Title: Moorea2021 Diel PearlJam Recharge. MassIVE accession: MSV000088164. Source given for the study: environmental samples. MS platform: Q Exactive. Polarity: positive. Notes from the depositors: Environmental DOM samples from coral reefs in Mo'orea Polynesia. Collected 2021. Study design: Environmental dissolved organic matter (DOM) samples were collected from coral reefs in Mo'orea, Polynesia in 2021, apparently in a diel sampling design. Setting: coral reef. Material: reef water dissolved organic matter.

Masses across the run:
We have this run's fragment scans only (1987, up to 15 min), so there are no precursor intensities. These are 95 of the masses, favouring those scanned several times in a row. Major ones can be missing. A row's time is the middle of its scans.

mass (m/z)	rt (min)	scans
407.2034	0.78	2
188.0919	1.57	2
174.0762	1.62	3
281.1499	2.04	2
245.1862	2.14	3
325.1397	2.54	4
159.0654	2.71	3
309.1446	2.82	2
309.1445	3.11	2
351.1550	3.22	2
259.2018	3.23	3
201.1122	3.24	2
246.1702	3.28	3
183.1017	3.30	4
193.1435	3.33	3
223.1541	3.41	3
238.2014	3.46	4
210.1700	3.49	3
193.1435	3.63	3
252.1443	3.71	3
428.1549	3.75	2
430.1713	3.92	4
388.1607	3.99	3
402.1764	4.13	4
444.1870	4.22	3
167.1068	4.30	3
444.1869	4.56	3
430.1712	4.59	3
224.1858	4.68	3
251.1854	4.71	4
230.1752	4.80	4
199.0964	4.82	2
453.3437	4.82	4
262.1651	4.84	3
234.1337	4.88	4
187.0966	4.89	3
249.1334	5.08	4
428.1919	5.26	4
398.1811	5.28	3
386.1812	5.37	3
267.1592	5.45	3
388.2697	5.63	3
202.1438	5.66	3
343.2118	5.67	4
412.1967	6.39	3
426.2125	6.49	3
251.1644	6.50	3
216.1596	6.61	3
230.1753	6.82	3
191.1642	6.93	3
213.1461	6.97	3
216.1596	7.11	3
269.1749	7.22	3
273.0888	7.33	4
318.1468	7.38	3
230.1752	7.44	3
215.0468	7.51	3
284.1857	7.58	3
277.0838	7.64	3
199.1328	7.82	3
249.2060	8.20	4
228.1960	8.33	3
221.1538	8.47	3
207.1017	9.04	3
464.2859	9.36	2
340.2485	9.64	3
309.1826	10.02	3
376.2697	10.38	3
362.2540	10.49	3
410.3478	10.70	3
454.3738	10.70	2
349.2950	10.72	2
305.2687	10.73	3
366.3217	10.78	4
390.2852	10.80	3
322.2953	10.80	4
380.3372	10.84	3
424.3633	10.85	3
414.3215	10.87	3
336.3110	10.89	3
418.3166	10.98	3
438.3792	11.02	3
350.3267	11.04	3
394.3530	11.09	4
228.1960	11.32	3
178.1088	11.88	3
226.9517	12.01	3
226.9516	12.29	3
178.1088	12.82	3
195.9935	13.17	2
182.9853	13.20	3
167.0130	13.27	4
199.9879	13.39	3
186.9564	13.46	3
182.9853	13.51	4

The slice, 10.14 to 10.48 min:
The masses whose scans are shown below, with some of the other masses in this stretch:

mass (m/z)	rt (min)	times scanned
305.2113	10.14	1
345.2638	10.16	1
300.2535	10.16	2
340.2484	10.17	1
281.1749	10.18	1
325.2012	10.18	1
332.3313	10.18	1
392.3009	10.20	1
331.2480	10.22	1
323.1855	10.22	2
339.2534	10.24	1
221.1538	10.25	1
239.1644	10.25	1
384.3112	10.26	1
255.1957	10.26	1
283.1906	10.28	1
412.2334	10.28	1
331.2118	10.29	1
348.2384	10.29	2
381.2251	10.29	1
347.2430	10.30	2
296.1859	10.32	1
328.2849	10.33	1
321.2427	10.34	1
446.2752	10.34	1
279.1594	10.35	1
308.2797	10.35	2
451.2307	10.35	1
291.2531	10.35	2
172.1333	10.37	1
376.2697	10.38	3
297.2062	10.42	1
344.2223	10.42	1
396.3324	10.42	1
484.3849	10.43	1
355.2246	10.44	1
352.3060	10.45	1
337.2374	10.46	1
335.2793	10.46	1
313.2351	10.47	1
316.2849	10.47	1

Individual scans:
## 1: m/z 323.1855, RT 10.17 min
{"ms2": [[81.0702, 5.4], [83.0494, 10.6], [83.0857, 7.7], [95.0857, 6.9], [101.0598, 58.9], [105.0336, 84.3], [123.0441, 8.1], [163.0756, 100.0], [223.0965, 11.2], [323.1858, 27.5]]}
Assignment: Ion C18H27O5+, likely [M+H]+ of C18H26O5; structure open. (p = 0.76).
Assigned peaks: 323.1858 C18H27O5+ (precursor); 223.0965 C12H15O4+; 163.0756 C10H11O2+; 123.0441 C7H7O2+; 105.0336 C7H5O+; 101.0598 C5H9O2+; 95.0857 C7H11+; 83.0857 C6H11+; 83.0494 C5H7O+; 81.0702 C6H9+

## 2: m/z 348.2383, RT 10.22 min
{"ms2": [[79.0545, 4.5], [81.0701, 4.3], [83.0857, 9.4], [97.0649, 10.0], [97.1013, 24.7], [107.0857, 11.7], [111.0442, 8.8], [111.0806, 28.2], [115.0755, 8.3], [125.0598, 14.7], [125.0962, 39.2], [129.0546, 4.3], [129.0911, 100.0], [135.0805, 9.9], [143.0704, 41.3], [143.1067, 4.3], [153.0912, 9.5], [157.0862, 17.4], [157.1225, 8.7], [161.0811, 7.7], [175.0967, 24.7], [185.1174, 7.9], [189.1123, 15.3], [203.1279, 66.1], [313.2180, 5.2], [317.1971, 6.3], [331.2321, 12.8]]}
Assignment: Ion C17H34NO6+, likely [M+NH4]+ of C17H30O6; structure open. (p = 0.73).
Assigned peaks: 317.1971 C16H29O6+ loss of CH5N; 203.1279 C10H19O4+; 189.1123 C9H17O4+; 185.1174 C10H17O3+; 175.0967 C8H15O4+; 161.0811 C7H13O4+; 157.1225 C9H17O2+; 157.0862 C8H13O3+; 153.0912 C9H13O2+; 143.1067 C8H15O2+; 143.0704 C7H11O3+; 135.0805 C9H11O+; 129.0911 C7H13O2+; 129.0546 C6H9O3+; 125.0962 C8H13O+; 125.0598 C7H9O2+; 115.0755 C6H11O2+; 111.0806 C7H11O+; 111.0442 C6H7O2+; 107.0857 C8H11+; 97.1013 C7H13+; 97.0649 C6H9O+; 83.0857 C6H11+; 81.0701 C6H9+; 79.0545 C6H7+

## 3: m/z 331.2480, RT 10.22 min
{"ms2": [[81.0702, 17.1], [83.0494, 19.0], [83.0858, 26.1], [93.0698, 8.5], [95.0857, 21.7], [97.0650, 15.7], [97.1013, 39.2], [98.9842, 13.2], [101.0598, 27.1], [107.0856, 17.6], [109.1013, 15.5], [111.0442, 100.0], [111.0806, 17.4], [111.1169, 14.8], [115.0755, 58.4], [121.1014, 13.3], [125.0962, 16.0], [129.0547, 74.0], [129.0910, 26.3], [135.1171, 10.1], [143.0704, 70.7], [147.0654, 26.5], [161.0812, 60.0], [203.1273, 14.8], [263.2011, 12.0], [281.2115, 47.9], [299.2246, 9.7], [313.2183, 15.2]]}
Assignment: Ion C18H35O5+, likely [M+H]+ of C18H34O5; structure open. (p = 0.99).
Assigned peaks: 281.2115 C17H29O3+; 263.2011 C17H27O2+; 203.1273 C10H19O4+; 161.0812 C7H13O4+; 147.0654 C6H11O4+; 143.0704 C7H11O3+; 135.1171 C10H15+; 129.0910 C7H13O2+; 129.0547 C6H9O3+; 125.0962 C8H13O+; 121.1014 C9H13+; 115.0755 C6H11O2+; 111.1169 C8H15+; 111.0806 C7H11O+; 111.0442 C6H7O2+; 109.1013 C8H13+; 107.0856 C8H11+; 101.0598 C5H9O2+; 97.1013 C7H13+; 97.0650 C6H9O+; 95.0857 C7H11+; 93.0698 C7H9+; 83.0858 C6H11+; 83.0494 C5H7O+; 81.0702 C6H9+

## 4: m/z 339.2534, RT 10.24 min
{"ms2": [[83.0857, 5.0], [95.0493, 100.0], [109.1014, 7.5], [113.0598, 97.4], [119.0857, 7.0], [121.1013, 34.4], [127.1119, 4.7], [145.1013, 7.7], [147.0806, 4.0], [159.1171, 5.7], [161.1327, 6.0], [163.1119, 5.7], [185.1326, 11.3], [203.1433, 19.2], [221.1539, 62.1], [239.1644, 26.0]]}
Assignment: Ion C20H35O4+, likely [M+H]+ of C20H34O4; structure open. (p = 0.88).
Assigned peaks: 239.1644 C14H23O3+; 221.1539 C14H21O2+; 185.1326 C14H17+; 163.1119 C11H15O+; 161.1327 C12H17+; 159.1171 C12H15+; 147.0806 C10H11O+; 145.1013 C11H13+; 127.1119 C8H15O+; 121.1013 C9H13+; 119.0857 C9H11+; 113.0598 C6H9O2+; 109.1014 C8H13+; 95.0493 C6H7O+; 83.0857 C6H11+

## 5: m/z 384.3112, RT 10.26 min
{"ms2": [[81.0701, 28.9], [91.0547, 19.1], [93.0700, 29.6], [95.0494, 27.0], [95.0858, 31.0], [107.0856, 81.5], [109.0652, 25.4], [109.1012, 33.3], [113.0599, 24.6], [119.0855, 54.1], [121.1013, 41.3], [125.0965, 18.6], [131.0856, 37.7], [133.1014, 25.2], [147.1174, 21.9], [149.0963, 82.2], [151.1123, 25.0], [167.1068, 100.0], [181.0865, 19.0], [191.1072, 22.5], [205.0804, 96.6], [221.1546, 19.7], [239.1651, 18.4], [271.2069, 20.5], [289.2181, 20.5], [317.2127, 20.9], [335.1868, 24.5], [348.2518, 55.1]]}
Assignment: Tentative composition C22H42NO4+. (p = 0.64).
Assigned peaks: 271.2069 C19H27O+; 239.1651 C14H23O3+; 191.1072 C12H15O2+; 181.0865 C10H13O3+; 167.1068 C10H15O2+; 151.1123 C10H15O+; 149.0963 C10H13O+; 147.1174 C11H15+; 133.1014 C10H13+; 131.0856 C10H11+; 125.0965 C8H13O+; 121.1013 C9H13+; 119.0855 C9H11+; 113.0599 C6H9O2+; 109.1012 C8H13+; 109.0652 C7H9O+; 107.0856 C8H11+; 95.0858 C7H11+; 95.0494 C6H7O+; 93.0700 C7H9+; 91.0547 C7H7+; 81.0701 C6H9+

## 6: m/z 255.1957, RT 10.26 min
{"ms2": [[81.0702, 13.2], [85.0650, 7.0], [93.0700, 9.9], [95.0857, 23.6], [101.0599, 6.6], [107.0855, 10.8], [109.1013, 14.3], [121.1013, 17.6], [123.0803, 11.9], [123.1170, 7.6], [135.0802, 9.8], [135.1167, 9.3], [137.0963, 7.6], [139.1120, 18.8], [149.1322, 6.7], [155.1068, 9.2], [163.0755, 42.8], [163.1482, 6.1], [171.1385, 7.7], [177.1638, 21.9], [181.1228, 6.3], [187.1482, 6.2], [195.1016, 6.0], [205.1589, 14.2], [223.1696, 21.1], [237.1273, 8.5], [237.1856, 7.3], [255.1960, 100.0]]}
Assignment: Composition C15H27O3+; not identified further. (p = 1.00).
Assigned peaks: 255.1960 C15H27O3+ (precursor); 237.1856 C15H25O2+ loss of H2O; 223.1696 C14H23O2+ loss of CH4O; 205.1589 C14H21O+; 187.1482 C14H19+; 181.1228 C11H17O2+ loss of C4H10O; 177.1638 C13H21+ loss of C2H6O3; 171.1385 C10H19O2+ loss of C5H8O; 163.1482 C12H19+ loss of C3H8O3; 155.1068 C9H15O2+; 149.1322 C11H17+; 139.1120 C9H15O+; 137.0963 C9H13O+; 135.1167 C10H15+; 135.0802 C9H11O+; 123.1170 C9H15+; 123.0803 C8H11O+; 121.1013 C9H13+; 109.1013 C8H13+; 107.0855 C8H11+; 101.0599 C5H9O2+; 95.0857 C7H11+; 93.0700 C7H9+; 85.0650 C5H9O+; 81.0702 C6H9+

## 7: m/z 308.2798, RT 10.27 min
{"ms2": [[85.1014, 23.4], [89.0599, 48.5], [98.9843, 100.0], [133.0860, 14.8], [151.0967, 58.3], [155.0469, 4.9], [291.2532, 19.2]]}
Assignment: Ion C16H38NO4+, likely [M+NH4]+ of C16H34O4; structure open. (p = 0.94). Likely class: Organooxygen compounds.
Chance of each structure for C16H34O4 [M+NH4]+: 2-[2-(2-decoxyethoxy)ethoxy]ethanol, CCCCCCCCCCOCCOCCOCCO, p=0.18; 2-[2-[2-(8-methylnonoxy)ethoxy]ethoxy]ethanol, CC(C)CCCCCCCOCCOCCOCCO, p=0.08; 2-[2-[2-(2-methylnonoxy)ethoxy]ethoxy]ethanol, CCCCCCCC(C)COCCOCCOCCO, p=0.04; 2-[2-[2-(3-methylnonoxy)ethoxy]ethoxy]ethanol, CCCCCCC(C)CCOCCOCCOCCO, p=0.03; none of these, p=0.67
Assigned peaks: 291.2532 C16H35O4+ loss of NH3; 151.0967 C6H15O4+; 85.1014 C6H13+

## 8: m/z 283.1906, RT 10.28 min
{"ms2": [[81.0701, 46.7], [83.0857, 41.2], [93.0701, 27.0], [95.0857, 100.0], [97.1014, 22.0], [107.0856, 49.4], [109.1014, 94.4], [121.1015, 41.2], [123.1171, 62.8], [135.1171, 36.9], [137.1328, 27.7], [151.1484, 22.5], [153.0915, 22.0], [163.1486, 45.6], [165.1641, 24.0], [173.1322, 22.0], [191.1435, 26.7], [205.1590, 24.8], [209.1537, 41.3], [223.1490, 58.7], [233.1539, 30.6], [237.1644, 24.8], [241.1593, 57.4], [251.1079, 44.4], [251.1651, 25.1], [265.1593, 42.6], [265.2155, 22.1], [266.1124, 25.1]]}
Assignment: Ion C16H27O4+, likely [M+H]+ of C16H26O4; structure open. (p = 0.83).
Assigned peaks: 251.1651 C15H23O3+ loss of CH4O; 233.1539 C15H21O2+; 209.1537 C13H21O2+ loss of C3H6O2; 205.1590 C14H21O+ loss of C2H6O3; 191.1435 C13H19O+ loss of C3H8O3; 173.1322 C13H17+; 165.1641 C12H21+; 163.1486 C12H19+; 153.0915 C9H13O2+; 151.1484 C11H19+; 137.1328 C10H17+; 135.1171 C10H15+; 123.1171 C9H15+; 121.1015 C9H13+; 109.1014 C8H13+; 107.0856 C8H11+; 97.1014 C7H13+; 95.0857 C7H11+; 93.0701 C7H9+; 83.0857 C6H11+; 81.0701 C6H9+

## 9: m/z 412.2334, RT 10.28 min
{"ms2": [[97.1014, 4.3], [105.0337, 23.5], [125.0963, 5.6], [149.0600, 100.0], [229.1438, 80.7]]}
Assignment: Composition C21H34NO7+; not identified further. (p = 0.98). Likely class: Benzene and substituted derivatives.
Assigned peaks: 229.1438 C12H21O4+; 149.0600 C9H9O2+; 125.0963 C8H13O+; 105.0337 C7H5O+; 97.1014 C7H13+

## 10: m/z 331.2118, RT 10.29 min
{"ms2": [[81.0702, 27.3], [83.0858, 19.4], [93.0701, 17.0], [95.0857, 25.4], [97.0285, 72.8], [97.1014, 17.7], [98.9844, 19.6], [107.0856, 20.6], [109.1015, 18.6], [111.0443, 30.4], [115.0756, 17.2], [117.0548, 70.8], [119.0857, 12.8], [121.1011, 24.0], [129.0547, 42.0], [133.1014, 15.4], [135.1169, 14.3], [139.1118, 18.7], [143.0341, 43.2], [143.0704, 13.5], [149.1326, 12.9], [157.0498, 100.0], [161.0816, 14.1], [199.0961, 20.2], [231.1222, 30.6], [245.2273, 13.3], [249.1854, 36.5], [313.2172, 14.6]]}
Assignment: Comes out with scan 2, and the two masses fit one molecule, C17H30O6, as [M+NH4]+ there and [M+H]+ here. So this ion is probably C17H31O6+.
Assigned peaks: 249.1854 C16H25O2+; 231.1222 C11H19O5+; 199.0961 C10H15O4+; 161.0816 C7H13O4+; 157.0498 C7H9O4+; 149.1326 C11H17+; 143.0704 C7H11O3+; 143.0341 C6H7O4+; 139.1118 C9H15O+; 135.1169 C10H15+; 133.1014 C10H13+; 129.0547 C6H9O3+; 121.1011 C9H13+; 119.0857 C9H11+; 117.0548 C5H9O3+; 115.0756 C6H11O2+; 111.0443 C6H7O2+; 109.1015 C8H13+; 107.0856 C8H11+; 97.1014 C7H13+; 97.0285 C5H5O2+; 95.0857 C7H11+; 93.0701 C7H9+; 83.0858 C6H11+; 81.0702 C6H9+

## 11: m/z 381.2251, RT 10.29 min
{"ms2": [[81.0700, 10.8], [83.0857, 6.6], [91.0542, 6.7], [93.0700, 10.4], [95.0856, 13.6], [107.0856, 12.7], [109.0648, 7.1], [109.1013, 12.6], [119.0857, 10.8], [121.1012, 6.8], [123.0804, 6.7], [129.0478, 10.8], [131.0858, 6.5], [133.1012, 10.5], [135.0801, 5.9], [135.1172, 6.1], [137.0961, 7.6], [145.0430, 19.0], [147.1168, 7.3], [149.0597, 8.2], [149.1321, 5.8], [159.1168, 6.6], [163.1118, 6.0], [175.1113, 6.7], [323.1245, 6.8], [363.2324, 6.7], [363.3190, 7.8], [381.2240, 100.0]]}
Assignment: Ion C19H34NaO6+, likely [M+Na]+ of C19H34O6; structure open. (p = 0.93). Likely class: Fatty Acyls. This ion alone may not settle the call.
Assigned peaks: 381.2240 C19H34NaO6+ (precursor); 175.1113 C12H15O+; 163.1118 C11H15O+; 159.1168 C12H15+; 149.1321 C11H17+; 149.0597 C9H9O2+; 147.1168 C11H15+; 137.0961 C9H13O+; 135.1172 C10H15+; 135.0801 C9H11O+; 133.1012 C10H13+; 131.0858 C10H11+; 123.0804 C8H11O+; 121.1012 C9H13+; 119.0857 C9H11+; 109.1013 C8H13+; 109.0648 C7H9O+; 107.0856 C8H11+; 95.0856 C7H11+; 93.0700 C7H9+; 91.0542 C7H7+; 83.0857 C6H11+; 81.0700 C6H9+

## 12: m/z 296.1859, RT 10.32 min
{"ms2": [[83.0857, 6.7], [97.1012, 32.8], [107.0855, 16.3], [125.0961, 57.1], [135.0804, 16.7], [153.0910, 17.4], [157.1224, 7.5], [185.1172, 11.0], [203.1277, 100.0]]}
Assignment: Composition C16H26NO4+; not identified further. (p = 1.00).
Assigned peaks: 203.1277 C10H19O4+ loss of C6H7N; 185.1172 C10H17O3+; 157.1224 C9H17O2+; 153.0910 C9H13O2+; 135.0804 C9H11O+; 125.0961 C8H13O+; 107.0855 C8H11+; 97.1012 C7H13+; 83.0857 C6H11+

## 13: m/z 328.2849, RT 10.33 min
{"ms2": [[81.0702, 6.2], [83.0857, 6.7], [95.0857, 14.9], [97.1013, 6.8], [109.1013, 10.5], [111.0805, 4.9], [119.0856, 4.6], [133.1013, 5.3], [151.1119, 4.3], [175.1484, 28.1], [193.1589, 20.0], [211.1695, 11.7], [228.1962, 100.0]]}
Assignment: Composition C19H38NO3+; not identified further. This scan alone may not settle the call. (p = 0.97).
Assigned peaks: 228.1962 C13H26NO2+; 211.1695 C13H23O2+; 175.1484 C13H19+; 151.1119 C10H15O+; 133.1013 C10H13+; 119.0856 C9H11+; 111.0805 C7H11O+; 109.1013 C8H13+; 97.1013 C7H13+; 95.0857 C7H11+; 83.0857 C6H11+; 81.0702 C6H9+

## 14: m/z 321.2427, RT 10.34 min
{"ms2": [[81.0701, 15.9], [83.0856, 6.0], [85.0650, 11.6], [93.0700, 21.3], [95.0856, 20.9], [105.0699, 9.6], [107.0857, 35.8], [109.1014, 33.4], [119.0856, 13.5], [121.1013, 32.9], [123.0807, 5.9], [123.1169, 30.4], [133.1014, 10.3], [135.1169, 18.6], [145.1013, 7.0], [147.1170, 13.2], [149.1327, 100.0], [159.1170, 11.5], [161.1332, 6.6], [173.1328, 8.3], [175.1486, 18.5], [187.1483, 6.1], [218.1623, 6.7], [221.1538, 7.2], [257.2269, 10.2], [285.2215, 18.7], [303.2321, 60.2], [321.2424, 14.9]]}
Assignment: Ion C20H33O3+, likely [M+H]+ of C20H32O3; structure open. (p = 0.84). Likely class: Prenol lipids.
Assigned peaks: 321.2424 C20H33O3+ (precursor); 303.2321 C20H31O2+ loss of H2O; 285.2215 C20H29O+ loss of 2 H2O; 257.2269 C19H29+ loss of CH2O2 + H2O; 221.1538 C14H21O2+; 187.1483 C14H19+; 175.1486 C13H19+; 173.1328 C13H17+; 161.1332 C12H17+; 159.1170 C12H15+; 149.1327 C11H17+; 147.1170 C11H15+; 145.1013 C11H13+; 135.1169 C10H15+; 133.1014 C10H13+; 123.1169 C9H15+; 123.0807 C8H11O+; 121.1013 C9H13+; 119.0856 C9H11+; 109.1014 C8H13+; 107.0857 C8H11+; 105.0699 C8H9+; 95.0856 C7H11+; 93.0700 C7H9+; 85.0650 C5H9O+; 83.0856 C6H11+; 81.0701 C6H9+

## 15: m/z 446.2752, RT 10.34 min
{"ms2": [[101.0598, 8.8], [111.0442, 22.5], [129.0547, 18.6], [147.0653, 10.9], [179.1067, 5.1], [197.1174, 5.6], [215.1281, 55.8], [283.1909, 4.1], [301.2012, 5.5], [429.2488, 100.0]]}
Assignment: Composition C22H40NO8+; not identified further. (p = 1.00).
Assigned peaks: 429.2488 C22H37O8+ loss of NH3; 301.2012 C16H29O5+; 283.1909 C16H27O4+; 215.1281 C11H19O4+; 197.1174 C11H17O3+; 179.1067 C11H15O2+; 147.0653 C6H11O4+; 129.0547 C6H9O3+; 111.0442 C6H7O2+; 101.0598 C5H9O2+

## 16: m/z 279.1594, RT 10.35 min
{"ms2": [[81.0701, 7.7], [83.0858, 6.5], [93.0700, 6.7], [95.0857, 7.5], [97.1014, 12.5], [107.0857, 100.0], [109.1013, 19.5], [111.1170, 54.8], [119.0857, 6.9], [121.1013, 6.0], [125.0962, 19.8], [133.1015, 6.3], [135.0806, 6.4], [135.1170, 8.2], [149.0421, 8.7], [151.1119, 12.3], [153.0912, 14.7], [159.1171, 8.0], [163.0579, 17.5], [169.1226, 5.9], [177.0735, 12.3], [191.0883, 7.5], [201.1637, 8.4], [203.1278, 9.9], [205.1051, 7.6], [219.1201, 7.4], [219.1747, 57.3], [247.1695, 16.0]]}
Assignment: Tentatively 1-O-methyl 9-O-phenyl nonanedioate, COC(=O)CCCCCCCC(=O)Oc1ccccc1 or a related isomer (C16H22O4, [M+H]+). (p = 0.51).
Chance of each structure for C16H22O4 [M+H]+: 1-O-methyl 9-O-phenyl nonanedioate, COC(=O)CCCCCCCC(=O)Oc1ccccc1, p=0.30; none of these, p=0.70
Assigned peaks: 203.1278 C10H19O4+ loss of C6H4; 201.1637 C15H21+ loss of CH2O4; 169.1226 C10H17O2+; 159.1171 C12H15+; 153.0912 C9H13O2+; 151.1119 C10H15O+; 135.1170 C10H15+; 135.0806 C9H11O+; 133.1015 C10H13+; 125.0962 C8H13O+; 121.1013 C9H13+; 119.0857 C9H11+; 111.1170 C8H15+; 109.1013 C8H13+; 107.0857 C8H11+; 97.1014 C7H13+; 95.0857 C7H11+; 93.0700 C7H9+; 83.0858 C6H11+; 81.0701 C6H9+

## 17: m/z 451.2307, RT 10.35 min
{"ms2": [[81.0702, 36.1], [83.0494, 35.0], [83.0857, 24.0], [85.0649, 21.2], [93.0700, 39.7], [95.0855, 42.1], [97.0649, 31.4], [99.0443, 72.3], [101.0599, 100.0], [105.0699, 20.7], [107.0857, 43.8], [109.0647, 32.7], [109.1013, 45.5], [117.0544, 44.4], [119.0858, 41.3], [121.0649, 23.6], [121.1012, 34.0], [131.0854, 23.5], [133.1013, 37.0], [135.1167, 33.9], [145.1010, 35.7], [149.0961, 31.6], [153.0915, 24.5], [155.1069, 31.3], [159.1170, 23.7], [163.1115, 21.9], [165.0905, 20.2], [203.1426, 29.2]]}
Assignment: By mass alone: 163.1115 C11H15O+, 159.1170 C12H15+, 155.1069 C9H15O2+, 153.0915 C9H13O2+, 149.0961 C10H13O+, 145.1010 C11H13+, 135.1167 C10H15+, 133.1013 C10H13+, 131.0854 C10H11+, 121.1012 C9H13+, 121.0649 C8H9O+, 119.0858 C9H11+, 117.0544 C5H9O3+, 109.1013 C8H13+, 109.0647 C7H9O+, 107.0857 C8H11+, 105.0699 C8H9+, 101.0599 C5H9O2+, 99.0443 C5H7O2+, 97.0649 C6H9O+, 95.0855 C7H11+, 93.0700 C7H9+, 85.0649 C5H9O+, 83.0857 C6H11+, 83.0494 C5H7O+, 81.0702 C6H9+. Formula candidates: C22H36NaO8+ 0.28. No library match.

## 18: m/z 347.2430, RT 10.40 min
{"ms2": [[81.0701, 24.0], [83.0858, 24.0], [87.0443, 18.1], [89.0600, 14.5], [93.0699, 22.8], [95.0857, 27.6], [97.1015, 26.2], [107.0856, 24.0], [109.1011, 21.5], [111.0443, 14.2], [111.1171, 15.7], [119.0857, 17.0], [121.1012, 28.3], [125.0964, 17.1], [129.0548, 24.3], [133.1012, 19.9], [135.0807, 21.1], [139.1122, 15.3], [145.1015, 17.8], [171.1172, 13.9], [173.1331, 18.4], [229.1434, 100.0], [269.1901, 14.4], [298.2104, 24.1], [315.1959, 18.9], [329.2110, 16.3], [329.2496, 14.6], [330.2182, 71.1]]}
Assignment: Ion C18H35O6+, likely [M+H]+ of C18H34O6; structure open. (p = 0.90). Likely class: Fatty Acyls. This scan alone may not settle the call.
Chance of each structure for C18H34O6 [M+H]+: 6-O-[2-(2-hydroxyethoxy)ethyl] 1-O-octyl hexanedioate, CCCCCCCCOC(=O)CCCCC(=O)OCCOCCO, p=0.22; none of these, p=0.78
Assigned peaks: 229.1434 C12H21O4+; 173.1331 C13H17+; 171.1172 C13H15+; 145.1015 C11H13+; 139.1122 C9H15O+; 135.0807 C9H11O+; 133.1012 C10H13+; 129.0548 C6H9O3+; 125.0964 C8H13O+; 121.1012 C9H13+; 119.0857 C9H11+; 111.1171 C8H15+; 111.0443 C6H7O2+; 109.1011 C8H13+; 107.0856 C8H11+; 97.1015 C7H13+; 95.0857 C7H11+; 93.0699 C7H9+; 89.0600 C4H9O2+; 87.0443 C4H7O2+; 83.0858 C6H11+; 81.0701 C6H9+

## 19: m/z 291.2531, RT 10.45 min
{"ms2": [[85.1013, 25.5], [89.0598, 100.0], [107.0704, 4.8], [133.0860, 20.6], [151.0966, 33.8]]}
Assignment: Elutes with scan 7, and together they fit one molecule, C16H34O4, as [M+NH4]+ there and [M+H]+ here. That would make the ion C16H35O4+.
Assigned peaks: 151.0966 C6H15O4+; 107.0704 C4H11O3+; 85.1013 C6H13+

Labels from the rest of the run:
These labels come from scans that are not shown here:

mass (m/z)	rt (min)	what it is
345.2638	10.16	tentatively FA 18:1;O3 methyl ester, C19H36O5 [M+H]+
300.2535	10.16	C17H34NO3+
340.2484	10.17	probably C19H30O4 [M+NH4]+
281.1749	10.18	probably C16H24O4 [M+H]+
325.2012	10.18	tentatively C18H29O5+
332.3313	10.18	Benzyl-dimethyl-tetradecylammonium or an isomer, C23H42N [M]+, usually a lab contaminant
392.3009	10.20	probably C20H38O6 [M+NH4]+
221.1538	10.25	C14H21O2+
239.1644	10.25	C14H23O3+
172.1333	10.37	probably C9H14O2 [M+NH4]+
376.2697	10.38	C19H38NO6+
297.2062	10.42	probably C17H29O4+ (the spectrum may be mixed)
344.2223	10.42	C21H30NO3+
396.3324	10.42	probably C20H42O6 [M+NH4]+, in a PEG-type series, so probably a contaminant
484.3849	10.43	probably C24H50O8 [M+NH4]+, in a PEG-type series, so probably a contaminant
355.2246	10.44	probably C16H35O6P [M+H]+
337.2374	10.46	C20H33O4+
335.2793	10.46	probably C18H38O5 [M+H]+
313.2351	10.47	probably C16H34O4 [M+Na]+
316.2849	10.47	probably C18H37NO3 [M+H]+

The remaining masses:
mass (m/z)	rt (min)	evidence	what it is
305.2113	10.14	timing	probably [M+H-H2O]+ of the molecule that gives 340.2484 (C19H30O4)
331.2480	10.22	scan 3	probably C18H34O5 [M+H]+
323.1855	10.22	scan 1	probably C18H26O5 [M+H]+
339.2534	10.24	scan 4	probably C20H34O4 [M+H]+
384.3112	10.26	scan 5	tentatively C22H42NO4+
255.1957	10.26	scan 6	C15H27O3+
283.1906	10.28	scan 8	probably C16H26O4 [M+H]+
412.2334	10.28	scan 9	C21H34NO7+
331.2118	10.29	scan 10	probably C17H30O6 [M+H]+
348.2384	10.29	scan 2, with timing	probably [M+NH4]+ of the molecule that gives 331.2118 (C17H30O6)
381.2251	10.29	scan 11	probably C19H34O6 [M+Na]+
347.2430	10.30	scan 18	probably C18H34O6 [M+H]+
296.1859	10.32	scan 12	C16H26NO4+
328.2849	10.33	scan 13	probably C19H38NO3+
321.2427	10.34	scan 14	probably C20H32O3 [M+H]+
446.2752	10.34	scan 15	C22H40NO8+
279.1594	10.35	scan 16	tentatively 1-O-methyl 9-O-phenyl nonanedioate or an isomer, C16H22O4 [M+H]+
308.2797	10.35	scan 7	probably C16H34O4 [M+NH4]+, in a PEG-type series, so probably a contaminant
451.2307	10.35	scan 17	unknown
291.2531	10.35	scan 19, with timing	probably [M+H]+ of the molecule that gives 308.2797 (C16H34O4), in a PEG-type series, so probably a contaminant
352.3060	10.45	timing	probably [M+NH4]+ of the molecule that gives 335.2793 (C18H38O5)

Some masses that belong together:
- At 10.17 min, 2 masses probably come from one molecule, C19H30O4: 340.2484 [M+NH4]+ and 305.2113 [M+H-H2O]+.
- At 10.29 min, 2 masses probably come from one molecule, C17H30O6: 331.2118 [M+H]+ and 348.2384 [M+NH4]+.
- At 10.35 min, 2 masses probably come from one molecule, C16H34O4, in a PEG-type series, so probably a contaminant: 308.2797 [M+NH4]+ and 291.2531 [M+H]+.
- At 10.46 min, 2 masses probably come from one molecule, C18H38O5: 335.2793 [M+H]+ and 352.3060 [M+NH4]+.